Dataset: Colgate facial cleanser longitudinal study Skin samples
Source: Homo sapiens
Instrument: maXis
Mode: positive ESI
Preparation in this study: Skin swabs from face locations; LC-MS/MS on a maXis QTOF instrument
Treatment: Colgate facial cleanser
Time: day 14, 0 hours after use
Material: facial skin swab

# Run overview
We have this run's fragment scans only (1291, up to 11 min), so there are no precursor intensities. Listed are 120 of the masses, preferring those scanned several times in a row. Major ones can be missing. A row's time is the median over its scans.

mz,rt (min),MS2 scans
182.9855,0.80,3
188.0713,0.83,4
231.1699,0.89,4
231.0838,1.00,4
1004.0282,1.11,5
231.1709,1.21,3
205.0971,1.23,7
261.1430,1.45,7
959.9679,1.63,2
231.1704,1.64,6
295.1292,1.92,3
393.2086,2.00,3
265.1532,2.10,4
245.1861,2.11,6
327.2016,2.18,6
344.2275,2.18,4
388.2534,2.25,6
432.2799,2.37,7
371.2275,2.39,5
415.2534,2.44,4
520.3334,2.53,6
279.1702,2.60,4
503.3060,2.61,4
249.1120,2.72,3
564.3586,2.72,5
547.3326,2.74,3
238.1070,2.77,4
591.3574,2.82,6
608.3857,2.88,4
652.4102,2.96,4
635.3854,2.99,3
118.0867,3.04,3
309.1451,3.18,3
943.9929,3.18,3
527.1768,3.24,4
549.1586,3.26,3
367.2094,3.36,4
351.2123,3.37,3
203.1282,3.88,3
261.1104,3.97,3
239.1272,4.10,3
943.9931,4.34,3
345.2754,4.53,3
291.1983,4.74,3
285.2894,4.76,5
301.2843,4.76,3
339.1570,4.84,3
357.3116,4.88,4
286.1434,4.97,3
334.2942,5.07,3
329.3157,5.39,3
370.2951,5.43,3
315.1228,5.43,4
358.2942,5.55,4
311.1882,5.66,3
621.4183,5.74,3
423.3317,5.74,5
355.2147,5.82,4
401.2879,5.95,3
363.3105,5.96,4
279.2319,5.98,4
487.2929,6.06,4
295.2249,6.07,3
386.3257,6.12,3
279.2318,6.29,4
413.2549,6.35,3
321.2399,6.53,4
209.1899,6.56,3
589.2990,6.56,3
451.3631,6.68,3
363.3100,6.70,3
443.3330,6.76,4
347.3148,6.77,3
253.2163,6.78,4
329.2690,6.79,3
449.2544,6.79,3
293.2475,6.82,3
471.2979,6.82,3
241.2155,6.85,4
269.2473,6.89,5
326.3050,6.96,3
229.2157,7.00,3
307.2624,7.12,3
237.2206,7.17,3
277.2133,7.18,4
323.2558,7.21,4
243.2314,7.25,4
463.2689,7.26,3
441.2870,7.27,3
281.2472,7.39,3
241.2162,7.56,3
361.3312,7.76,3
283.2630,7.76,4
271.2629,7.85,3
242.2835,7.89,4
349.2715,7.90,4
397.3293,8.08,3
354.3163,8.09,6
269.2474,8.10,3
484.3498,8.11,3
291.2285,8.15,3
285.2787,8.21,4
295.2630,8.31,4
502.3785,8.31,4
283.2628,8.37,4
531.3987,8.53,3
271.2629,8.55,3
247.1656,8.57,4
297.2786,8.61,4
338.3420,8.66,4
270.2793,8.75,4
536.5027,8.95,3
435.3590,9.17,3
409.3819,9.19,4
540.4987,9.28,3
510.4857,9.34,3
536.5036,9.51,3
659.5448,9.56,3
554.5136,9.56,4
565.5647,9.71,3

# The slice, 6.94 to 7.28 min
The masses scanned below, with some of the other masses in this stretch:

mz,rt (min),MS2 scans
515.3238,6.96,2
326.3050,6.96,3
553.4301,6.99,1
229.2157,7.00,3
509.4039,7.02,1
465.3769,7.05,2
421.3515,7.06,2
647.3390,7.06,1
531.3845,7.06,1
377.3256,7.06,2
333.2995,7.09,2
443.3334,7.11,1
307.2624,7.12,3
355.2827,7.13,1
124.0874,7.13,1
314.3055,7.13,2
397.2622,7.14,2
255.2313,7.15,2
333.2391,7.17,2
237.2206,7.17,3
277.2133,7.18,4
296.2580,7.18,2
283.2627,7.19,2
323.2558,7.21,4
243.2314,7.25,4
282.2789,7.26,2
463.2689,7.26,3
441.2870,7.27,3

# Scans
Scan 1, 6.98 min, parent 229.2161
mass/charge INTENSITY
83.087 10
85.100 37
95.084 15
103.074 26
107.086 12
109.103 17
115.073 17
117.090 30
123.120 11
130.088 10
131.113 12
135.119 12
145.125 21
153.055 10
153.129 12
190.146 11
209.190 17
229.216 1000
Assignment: Ion C14H29O2+, likely [M+H]+ of C14H28O2; structure open.

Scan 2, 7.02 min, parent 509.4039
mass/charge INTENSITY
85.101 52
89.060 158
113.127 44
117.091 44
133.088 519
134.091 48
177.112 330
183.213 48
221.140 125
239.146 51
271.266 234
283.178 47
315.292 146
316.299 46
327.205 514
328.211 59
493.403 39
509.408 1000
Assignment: Ion formula C27H57O8+; adduct and structure open. A better scan would help confirm this.

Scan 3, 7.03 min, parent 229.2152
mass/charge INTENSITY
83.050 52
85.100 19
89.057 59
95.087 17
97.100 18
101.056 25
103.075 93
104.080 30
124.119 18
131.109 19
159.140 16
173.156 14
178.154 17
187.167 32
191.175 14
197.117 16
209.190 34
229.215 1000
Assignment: Ion C14H29O2+, likely [M+H]+ of C14H28O2; structure open.

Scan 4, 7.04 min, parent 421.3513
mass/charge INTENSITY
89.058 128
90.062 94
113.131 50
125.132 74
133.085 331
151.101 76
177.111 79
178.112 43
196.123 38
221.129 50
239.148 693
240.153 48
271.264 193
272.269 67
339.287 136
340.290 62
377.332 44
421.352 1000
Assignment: Ion C23H49O6+, likely [M+H]+ of C23H48O6; structure open. Class: Organooxygen compounds.
Annotated peaks: 113.131 C8H17+ | 125.132 C9H17+ | 239.148 C10H23O6+ (loss of C13H26) | 271.264 C17H35O2+ (loss of C6H14O4) | 339.287 C21H39O3+ | 421.352 precursor
Structure candidates for C23H48O6 [M+H]+, most likely first: 2-[2-[2-[2-(2-tridecoxyethoxy)ethoxy]ethoxy]ethoxy]ethanol, CCCCCCCCCCCCCOCCOCCOCCOCCOCCO: 0.11 | CCCCCCCCCCCC(C)OCCOCCOCCOCCOCCO (in silico): 0.04 | CC(C)CCCCCCCCCCOCCOCCOCCOCCOCCO: 0.04 | not listed: 0.81

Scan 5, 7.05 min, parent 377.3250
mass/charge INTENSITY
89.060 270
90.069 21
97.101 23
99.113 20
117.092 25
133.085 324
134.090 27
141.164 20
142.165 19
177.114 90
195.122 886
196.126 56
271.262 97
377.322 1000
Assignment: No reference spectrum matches. Candidate ion formulas, none certain: C21H45O5+, score 0.65. The first would be C21H44O5 as [M+H]+. Under C21H45O5+: peaks explained: 271.262 C17H35O2+, 195.122 C8H19O5+.

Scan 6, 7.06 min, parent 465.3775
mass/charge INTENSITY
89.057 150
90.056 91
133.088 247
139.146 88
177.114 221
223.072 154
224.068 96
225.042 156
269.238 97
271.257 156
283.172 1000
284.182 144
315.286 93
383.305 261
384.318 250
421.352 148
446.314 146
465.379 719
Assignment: Best ion formula, uncertain: C25H53O7+. Much of the strong signal is not assigned to this ion.

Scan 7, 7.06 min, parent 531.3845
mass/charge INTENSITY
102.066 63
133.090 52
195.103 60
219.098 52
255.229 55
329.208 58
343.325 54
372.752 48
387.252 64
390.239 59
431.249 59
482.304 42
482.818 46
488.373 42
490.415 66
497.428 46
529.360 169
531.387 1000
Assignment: Best ion formula, uncertain: C27H56NaO8+. This ion alone may not settle the call.

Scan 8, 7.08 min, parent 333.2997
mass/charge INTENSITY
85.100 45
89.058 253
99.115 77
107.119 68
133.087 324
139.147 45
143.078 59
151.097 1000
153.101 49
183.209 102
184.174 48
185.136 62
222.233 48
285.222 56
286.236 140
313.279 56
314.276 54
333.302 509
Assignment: Ion C19H41O4+, likely [M+H]+ of C19H40O4; structure open. A better scan would help confirm this.
Annotated peaks: 85.100 C6H13+ | 139.147 C10H19+ | 151.097 C6H15O4+ (loss of C13H26) | 333.302 precursor
Structure candidates for C19H40O4 [M+H]+, most likely first: 2-[2-(2-tridecoxyethoxy)ethoxy]ethanol, CCCCCCCCCCCCCOCCOCCOCCO: 0.31 | 2-[2-(2-tridecan-5-yloxyethoxy)ethoxy]ethanol, CCCCCCCCC(CCCC)OCCOCCOCCO: 0.04 | 2-[2-(2-tridecan-6-yloxyethoxy)ethoxy]ethanol, CCCCCCCC(CCCCC)OCCOCCOCCO: 0.04 | 2-[2-[2-(2-pentyloctoxy)ethoxy]ethoxy]ethanol, CCCCCCC(CCCCC)COCCOCCOCCO: 0.03 | 1-[2-[2-(2-hexoxyethoxy)ethoxy]ethoxy]heptane, CCCCCCCOCCOCCOCCOCCCCCC: 0.03 | not listed: 0.55

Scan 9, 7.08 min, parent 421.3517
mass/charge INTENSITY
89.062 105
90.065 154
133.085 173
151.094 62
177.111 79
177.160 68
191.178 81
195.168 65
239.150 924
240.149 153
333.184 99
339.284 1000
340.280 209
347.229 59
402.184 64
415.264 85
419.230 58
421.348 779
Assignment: Best ion formula, uncertain: C23H49O6+. A better scan would help confirm this.

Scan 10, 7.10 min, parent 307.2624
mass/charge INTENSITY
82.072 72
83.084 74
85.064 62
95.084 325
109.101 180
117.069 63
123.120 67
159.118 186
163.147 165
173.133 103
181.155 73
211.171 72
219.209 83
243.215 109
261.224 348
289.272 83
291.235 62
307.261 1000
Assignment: Ion formula C20H35O2+; adduct and structure open.

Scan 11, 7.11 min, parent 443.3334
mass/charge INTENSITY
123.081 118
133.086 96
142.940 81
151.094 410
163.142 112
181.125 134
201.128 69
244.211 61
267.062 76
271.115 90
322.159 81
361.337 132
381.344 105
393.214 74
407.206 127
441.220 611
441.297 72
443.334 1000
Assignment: Appears at about the same time as scan 4, and together they fit one molecule, C23H48O6, as [M+H]+ there and [M+Na]+ here. So this ion is probably C23H48NaO6+.

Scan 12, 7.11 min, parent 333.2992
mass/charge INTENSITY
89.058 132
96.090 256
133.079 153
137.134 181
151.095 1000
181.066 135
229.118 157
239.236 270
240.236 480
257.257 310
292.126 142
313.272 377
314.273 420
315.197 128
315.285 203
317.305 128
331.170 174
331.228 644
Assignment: Ion C19H41O4+, likely [M+H]+ of C19H40O4; structure open.

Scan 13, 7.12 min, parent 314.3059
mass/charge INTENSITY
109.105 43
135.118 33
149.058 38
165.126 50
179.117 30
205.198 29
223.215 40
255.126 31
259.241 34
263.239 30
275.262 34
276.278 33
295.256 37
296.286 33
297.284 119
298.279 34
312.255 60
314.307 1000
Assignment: Best ion formula, uncertain: C19H40NO2+. A better scan would help confirm this.

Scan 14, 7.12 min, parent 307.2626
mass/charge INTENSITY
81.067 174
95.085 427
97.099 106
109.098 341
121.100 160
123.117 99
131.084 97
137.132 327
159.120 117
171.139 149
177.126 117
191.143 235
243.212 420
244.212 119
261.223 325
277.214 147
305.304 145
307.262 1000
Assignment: Tentatively the lipid FA 18:3 ethyl ester (C20H34O2, [M+H]+).
Annotated peaks: 95.085 C7H11+ | 121.100 C9H13+ (loss of C11H22O2) | 123.117 C9H15+ (loss of C11H20O2) | 131.084 C10H11+ | 137.132 C10H17+ (loss of C10H18O2) | 171.139 C10H19O2+ (loss of C10H16) | 177.126 C12H17O+ (loss of C8H18O) | 191.143 C13H19O+ (loss of C7H16O) | 243.212 C18H27+ | 277.214 C18H29O2+ (loss of C2H6) | 307.262 precursor

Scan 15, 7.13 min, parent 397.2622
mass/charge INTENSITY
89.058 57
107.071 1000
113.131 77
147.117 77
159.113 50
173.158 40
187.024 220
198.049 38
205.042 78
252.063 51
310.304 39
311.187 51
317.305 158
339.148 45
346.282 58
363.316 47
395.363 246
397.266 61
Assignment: Best ion formula, uncertain: C19H41O6S+. A better scan would help confirm this.
Annotated peaks: 107.071 C4H11O3+ | 147.117 C11H15+ | 311.187 C14H31O5S+ (loss of C5H10O) | 317.305 C19H41O3+ (loss of SO3) | 397.266 precursor
Structure candidates for C19H40O6S [M+H]+, most likely first: CCCCCCCCCCCC(CCS(=O)(=O)O)COCCOCCO: 0.11 | not listed: 0.89

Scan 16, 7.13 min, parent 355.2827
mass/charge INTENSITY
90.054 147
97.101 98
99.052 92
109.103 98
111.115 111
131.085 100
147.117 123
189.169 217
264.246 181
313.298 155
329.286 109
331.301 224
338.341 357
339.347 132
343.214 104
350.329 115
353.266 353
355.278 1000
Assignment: Comes out with scan 8, and the two masses fit one molecule, C19H40O4, as [M+H]+ there and [M+Na]+ here. Without that clue: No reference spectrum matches. Formula: undetermined. Small ions: 147.117 C11H15+, 131.085 C10H11+, 111.115 C8H15+, 97.101 C7H13+, 90.054 C3H8NO2+.

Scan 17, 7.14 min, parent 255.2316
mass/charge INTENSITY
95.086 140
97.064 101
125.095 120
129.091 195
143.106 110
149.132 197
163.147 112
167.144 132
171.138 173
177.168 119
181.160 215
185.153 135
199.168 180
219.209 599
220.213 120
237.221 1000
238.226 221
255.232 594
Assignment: Probably FA 16:1, C16H30O2, as [M+H]+.
Annotated peaks: 95.086 C7H11+ (loss of C9H20O2) | 97.064 C6H9O+ (loss of C10H22O) | 125.095 C8H13O+ (loss of C8H18O) | 129.091 C7H13O2+ (loss of C9H18) | 143.106 C8H15O2+ (loss of C8H16) | 171.138 C10H19O2+ (loss of C6H12) | 185.153 C11H21O2+ (loss of C5H10) | 199.168 C12H23O2+ (loss of C4H8) | 219.209 C16H27+ (loss of 2 H2O) | 237.221 C16H29O+ (loss of H2O) | 255.232 precursor

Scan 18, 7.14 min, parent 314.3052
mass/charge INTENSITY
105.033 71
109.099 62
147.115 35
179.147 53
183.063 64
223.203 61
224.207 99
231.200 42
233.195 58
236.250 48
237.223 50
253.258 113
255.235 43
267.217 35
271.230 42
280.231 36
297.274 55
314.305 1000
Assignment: Best ion formula, uncertain: C19H40NO2+.

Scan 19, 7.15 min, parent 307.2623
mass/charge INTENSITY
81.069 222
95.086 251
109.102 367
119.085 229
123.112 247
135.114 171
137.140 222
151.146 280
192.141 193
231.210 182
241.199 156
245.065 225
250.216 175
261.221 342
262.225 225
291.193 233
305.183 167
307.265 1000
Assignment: Ion C20H35O2+, likely [M+H]+ of C20H34O2; structure open.

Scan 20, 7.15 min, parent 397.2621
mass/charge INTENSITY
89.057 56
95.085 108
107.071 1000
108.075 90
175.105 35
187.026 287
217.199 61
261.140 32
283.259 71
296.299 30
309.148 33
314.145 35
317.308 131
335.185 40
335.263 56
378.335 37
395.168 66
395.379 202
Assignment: Ion C19H41O6S+, likely [M+H]+ of C19H40O6S; structure open. A better scan would help confirm this.
Annotated peaks: 95.085 C7H11+ | 107.071 C4H11O3+ | 187.026 C4H11O6S+ | 217.199 C13H29S+ (loss of C6H12O6) | 335.263 C18H39O3S+ (loss of CH2O3)
Structure candidates for C19H40O6S [M+H]+, most likely first: 2-(2-pentadecoxyethoxy)ethyl hydrogen sulfate, CCCCCCCCCCCCCCCOCCOCCOS(=O)(=O)O: 0.33 | not listed: 0.67

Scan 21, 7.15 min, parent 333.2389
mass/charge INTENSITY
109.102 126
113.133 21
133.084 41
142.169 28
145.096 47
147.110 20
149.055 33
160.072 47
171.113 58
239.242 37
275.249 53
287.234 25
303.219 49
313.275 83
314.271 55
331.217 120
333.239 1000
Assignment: Best ion formula, uncertain: C19H34NaO3+. This ion alone may not settle the call.

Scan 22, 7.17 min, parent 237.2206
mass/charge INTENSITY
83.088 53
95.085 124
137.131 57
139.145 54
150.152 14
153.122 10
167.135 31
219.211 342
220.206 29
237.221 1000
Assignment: Ion C16H29O+, likely [M+H]+ of C16H28O; structure open.
Annotated peaks: 95.085 C7H11+ (loss of C9H18O) | 137.131 C10H17+ (loss of C6H12O) | 219.211 C16H27+ (loss of H2O) | 237.221 precursor
Structure candidates for C16H28O [M+H]+, most likely first: Isobornyl cyclohexanol, CC1C2CC(CC2C2CCCC(O)C2)C1(C)C: 0.21 | not listed: 0.79

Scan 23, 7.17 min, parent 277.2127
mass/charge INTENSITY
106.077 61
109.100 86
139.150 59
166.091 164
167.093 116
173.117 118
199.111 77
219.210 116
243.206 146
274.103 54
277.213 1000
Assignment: Ion formula C16H30NaO2+; adduct and structure open. This ion alone may not settle the call.

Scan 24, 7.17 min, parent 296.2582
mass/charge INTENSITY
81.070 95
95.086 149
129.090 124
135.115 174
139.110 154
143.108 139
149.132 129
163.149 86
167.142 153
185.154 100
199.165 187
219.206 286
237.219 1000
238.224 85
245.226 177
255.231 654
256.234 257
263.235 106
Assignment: Best ion formula, uncertain: C18H34NO2+. A better scan would help confirm this. Much of the strong signal is not assigned to this ion.

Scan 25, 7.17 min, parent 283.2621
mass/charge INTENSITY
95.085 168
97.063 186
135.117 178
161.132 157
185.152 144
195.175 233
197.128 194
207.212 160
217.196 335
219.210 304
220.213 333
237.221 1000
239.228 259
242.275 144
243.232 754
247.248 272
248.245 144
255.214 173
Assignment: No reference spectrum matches. Candidate ion formulas, none certain: C18H35O2+, score 0.53. The first would be C18H34O2 as [M+H]+. Under C18H35O2+: assigned ions: 243.232 C15H31O2+, 237.221 C16H29O+, 219.210 C16H27+, 217.196 C16H25+, 207.212 C15H27+, 195.175 C13H23O+, 185.152 C11H21O2+, 135.117 C10H15+, 95.085 C7H11+. Losses from the precursor: C2H6O to 237.221.

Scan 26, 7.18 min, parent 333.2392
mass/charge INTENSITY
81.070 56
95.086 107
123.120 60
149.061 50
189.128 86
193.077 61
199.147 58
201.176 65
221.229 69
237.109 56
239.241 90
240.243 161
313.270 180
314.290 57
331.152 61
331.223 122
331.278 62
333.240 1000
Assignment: Best ion formula, uncertain: C19H34NaO3+. This ion alone may not settle the call.

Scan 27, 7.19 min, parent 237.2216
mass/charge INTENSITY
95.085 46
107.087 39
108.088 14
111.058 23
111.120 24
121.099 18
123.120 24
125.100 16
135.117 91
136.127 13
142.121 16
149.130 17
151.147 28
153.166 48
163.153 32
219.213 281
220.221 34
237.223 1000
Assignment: Ion formula C16H29O+; adduct and structure open. A better scan would help confirm this.

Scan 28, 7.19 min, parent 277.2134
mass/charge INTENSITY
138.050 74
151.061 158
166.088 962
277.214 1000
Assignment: Best ion formula, uncertain: C16H30NaO2+.

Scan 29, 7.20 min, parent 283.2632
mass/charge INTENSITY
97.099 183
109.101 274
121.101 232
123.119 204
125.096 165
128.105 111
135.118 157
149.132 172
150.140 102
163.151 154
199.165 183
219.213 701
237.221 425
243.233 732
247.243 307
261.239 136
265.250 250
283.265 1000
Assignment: Ion formula C18H35O2+; adduct and structure open. Class: Fatty Acyls.
Annotated peaks: 109.101 C8H13+ (loss of C10H22O2) | 121.101 C9H13+ | 125.096 C8H13O+ (loss of C10H22O) | 135.118 C10H15+ | 149.132 C11H17+ | 237.221 C16H29O+ (loss of C2H6O) | 243.233 C15H31O2+ (loss of C3H4) | 247.243 C18H31+ (loss of 2 H2O) | 265.250 C18H33O+ (loss of H2O) | 283.265 precursor

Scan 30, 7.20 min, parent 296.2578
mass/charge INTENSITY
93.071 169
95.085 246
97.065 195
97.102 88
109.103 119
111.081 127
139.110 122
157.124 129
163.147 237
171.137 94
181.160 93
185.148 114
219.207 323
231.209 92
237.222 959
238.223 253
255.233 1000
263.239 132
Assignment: Best ion formula, uncertain: C18H34NO2+. A better scan would help confirm this.
Annotated peaks: 93.071 C7H9+ | 95.085 C7H11+ | 97.065 C6H9O+ (loss of C12H25NO) | 97.102 C7H13+ (loss of C11H21NO2) | 111.081 C7H11O+ (loss of C11H23NO) | 139.110 C9H15O+ (loss of C9H19NO) | 163.147 C12H19+ (loss of C6H15NO2) | 171.137 C10H19O2+ (loss of C8H15N) | 181.160 C12H21O+ (loss of C6H13NO) | 231.209 C17H27+ | 237.222 C16H29O+ (loss of C2H5NO) | 255.233 C16H31O2+ (loss of C2H3N)

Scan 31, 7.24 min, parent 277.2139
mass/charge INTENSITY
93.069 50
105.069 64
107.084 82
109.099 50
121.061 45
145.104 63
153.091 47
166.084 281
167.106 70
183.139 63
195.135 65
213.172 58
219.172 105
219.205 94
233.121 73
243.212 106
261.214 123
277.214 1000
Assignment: Best ion formula, uncertain: C16H30NaO2+. A better scan would help confirm this.

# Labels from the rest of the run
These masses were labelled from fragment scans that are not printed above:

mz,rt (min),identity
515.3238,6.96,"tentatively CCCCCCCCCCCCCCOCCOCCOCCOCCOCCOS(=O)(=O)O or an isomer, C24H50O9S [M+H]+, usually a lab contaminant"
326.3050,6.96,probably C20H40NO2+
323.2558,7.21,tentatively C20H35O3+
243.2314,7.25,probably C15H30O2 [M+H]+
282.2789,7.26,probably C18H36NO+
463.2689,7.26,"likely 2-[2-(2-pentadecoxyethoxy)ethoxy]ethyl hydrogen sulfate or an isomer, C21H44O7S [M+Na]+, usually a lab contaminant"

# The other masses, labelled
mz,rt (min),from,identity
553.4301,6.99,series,"likely a PEG-type polymer or detergent, in a series with steps of C2H4O"
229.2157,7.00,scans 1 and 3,probably C14H28O2 [M+H]+
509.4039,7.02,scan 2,"probably C27H57O8+, in a PEG-type series, so probably a contaminant"
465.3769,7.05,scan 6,"tentatively C25H53O7+ (the spectrum may be mixed), in a PEG-type series, so probably a contaminant"
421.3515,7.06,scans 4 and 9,"probably C23H48O6 [M+H]+, in a PEG-type series, so probably a contaminant"
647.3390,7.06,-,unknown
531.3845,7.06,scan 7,tentatively C27H56NaO8+
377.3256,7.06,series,"likely a PEG-type polymer or detergent, in a series with steps of C2H4O"
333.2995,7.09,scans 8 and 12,"probably C19H40O4 [M+H]+, in a PEG-type series, so probably a contaminant"
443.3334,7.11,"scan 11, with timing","probably [M+Na]+ of the molecule that gives 421.3515 (C23H48O6), in a PEG-type series, so probably a contaminant"
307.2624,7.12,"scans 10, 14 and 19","tentatively FA 18:3 ethyl ester, C20H34O2 [M+H]+"
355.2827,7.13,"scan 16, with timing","probably [M+Na]+ of the molecule that gives 333.2995 (C19H40O4), in a PEG-type series, so probably a contaminant"
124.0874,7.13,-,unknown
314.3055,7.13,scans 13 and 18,tentatively C19H40NO2+
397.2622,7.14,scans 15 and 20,probably C19H40O6S [M+H]+
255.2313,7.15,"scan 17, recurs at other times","likely FA 16:1, C16H30O2 [M+H]+ (perhaps background, or a peak's tail)"
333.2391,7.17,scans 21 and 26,tentatively C19H34NaO3+
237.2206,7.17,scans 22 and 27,probably C16H28O [M+H]+
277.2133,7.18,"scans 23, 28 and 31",probably C16H30NaO2+
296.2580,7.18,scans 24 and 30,tentatively C18H34NO2+ (the spectrum may be mixed)
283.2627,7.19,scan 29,C18H35O2+
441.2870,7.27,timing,"probably [M+H]+ of the molecule that gives 463.2689 (C21H44O7S), usually a lab contaminant"

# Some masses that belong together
- At 7.06 min, 2 masses probably come from one molecule, C23H48O6, in a PEG-type series, so probably a contaminant: 421.3515 [M+H]+ and 443.3334 [M+Na]+.
- At 7.09 min, 2 masses probably come from one molecule, C19H40O4, in a PEG-type series, so probably a contaminant: 333.2995 [M+H]+ and 355.2827 [M+Na]+.
- At 7.26 min, 2 masses probably come from one molecule, likely 2-[2-(2-pentadecoxyethoxy)ethoxy]ethyl hydrogen sulfate or an isomer (C21H44O7S), usually a lab contaminant: 463.2689 [M+Na]+ and 441.2870 [M+H]+.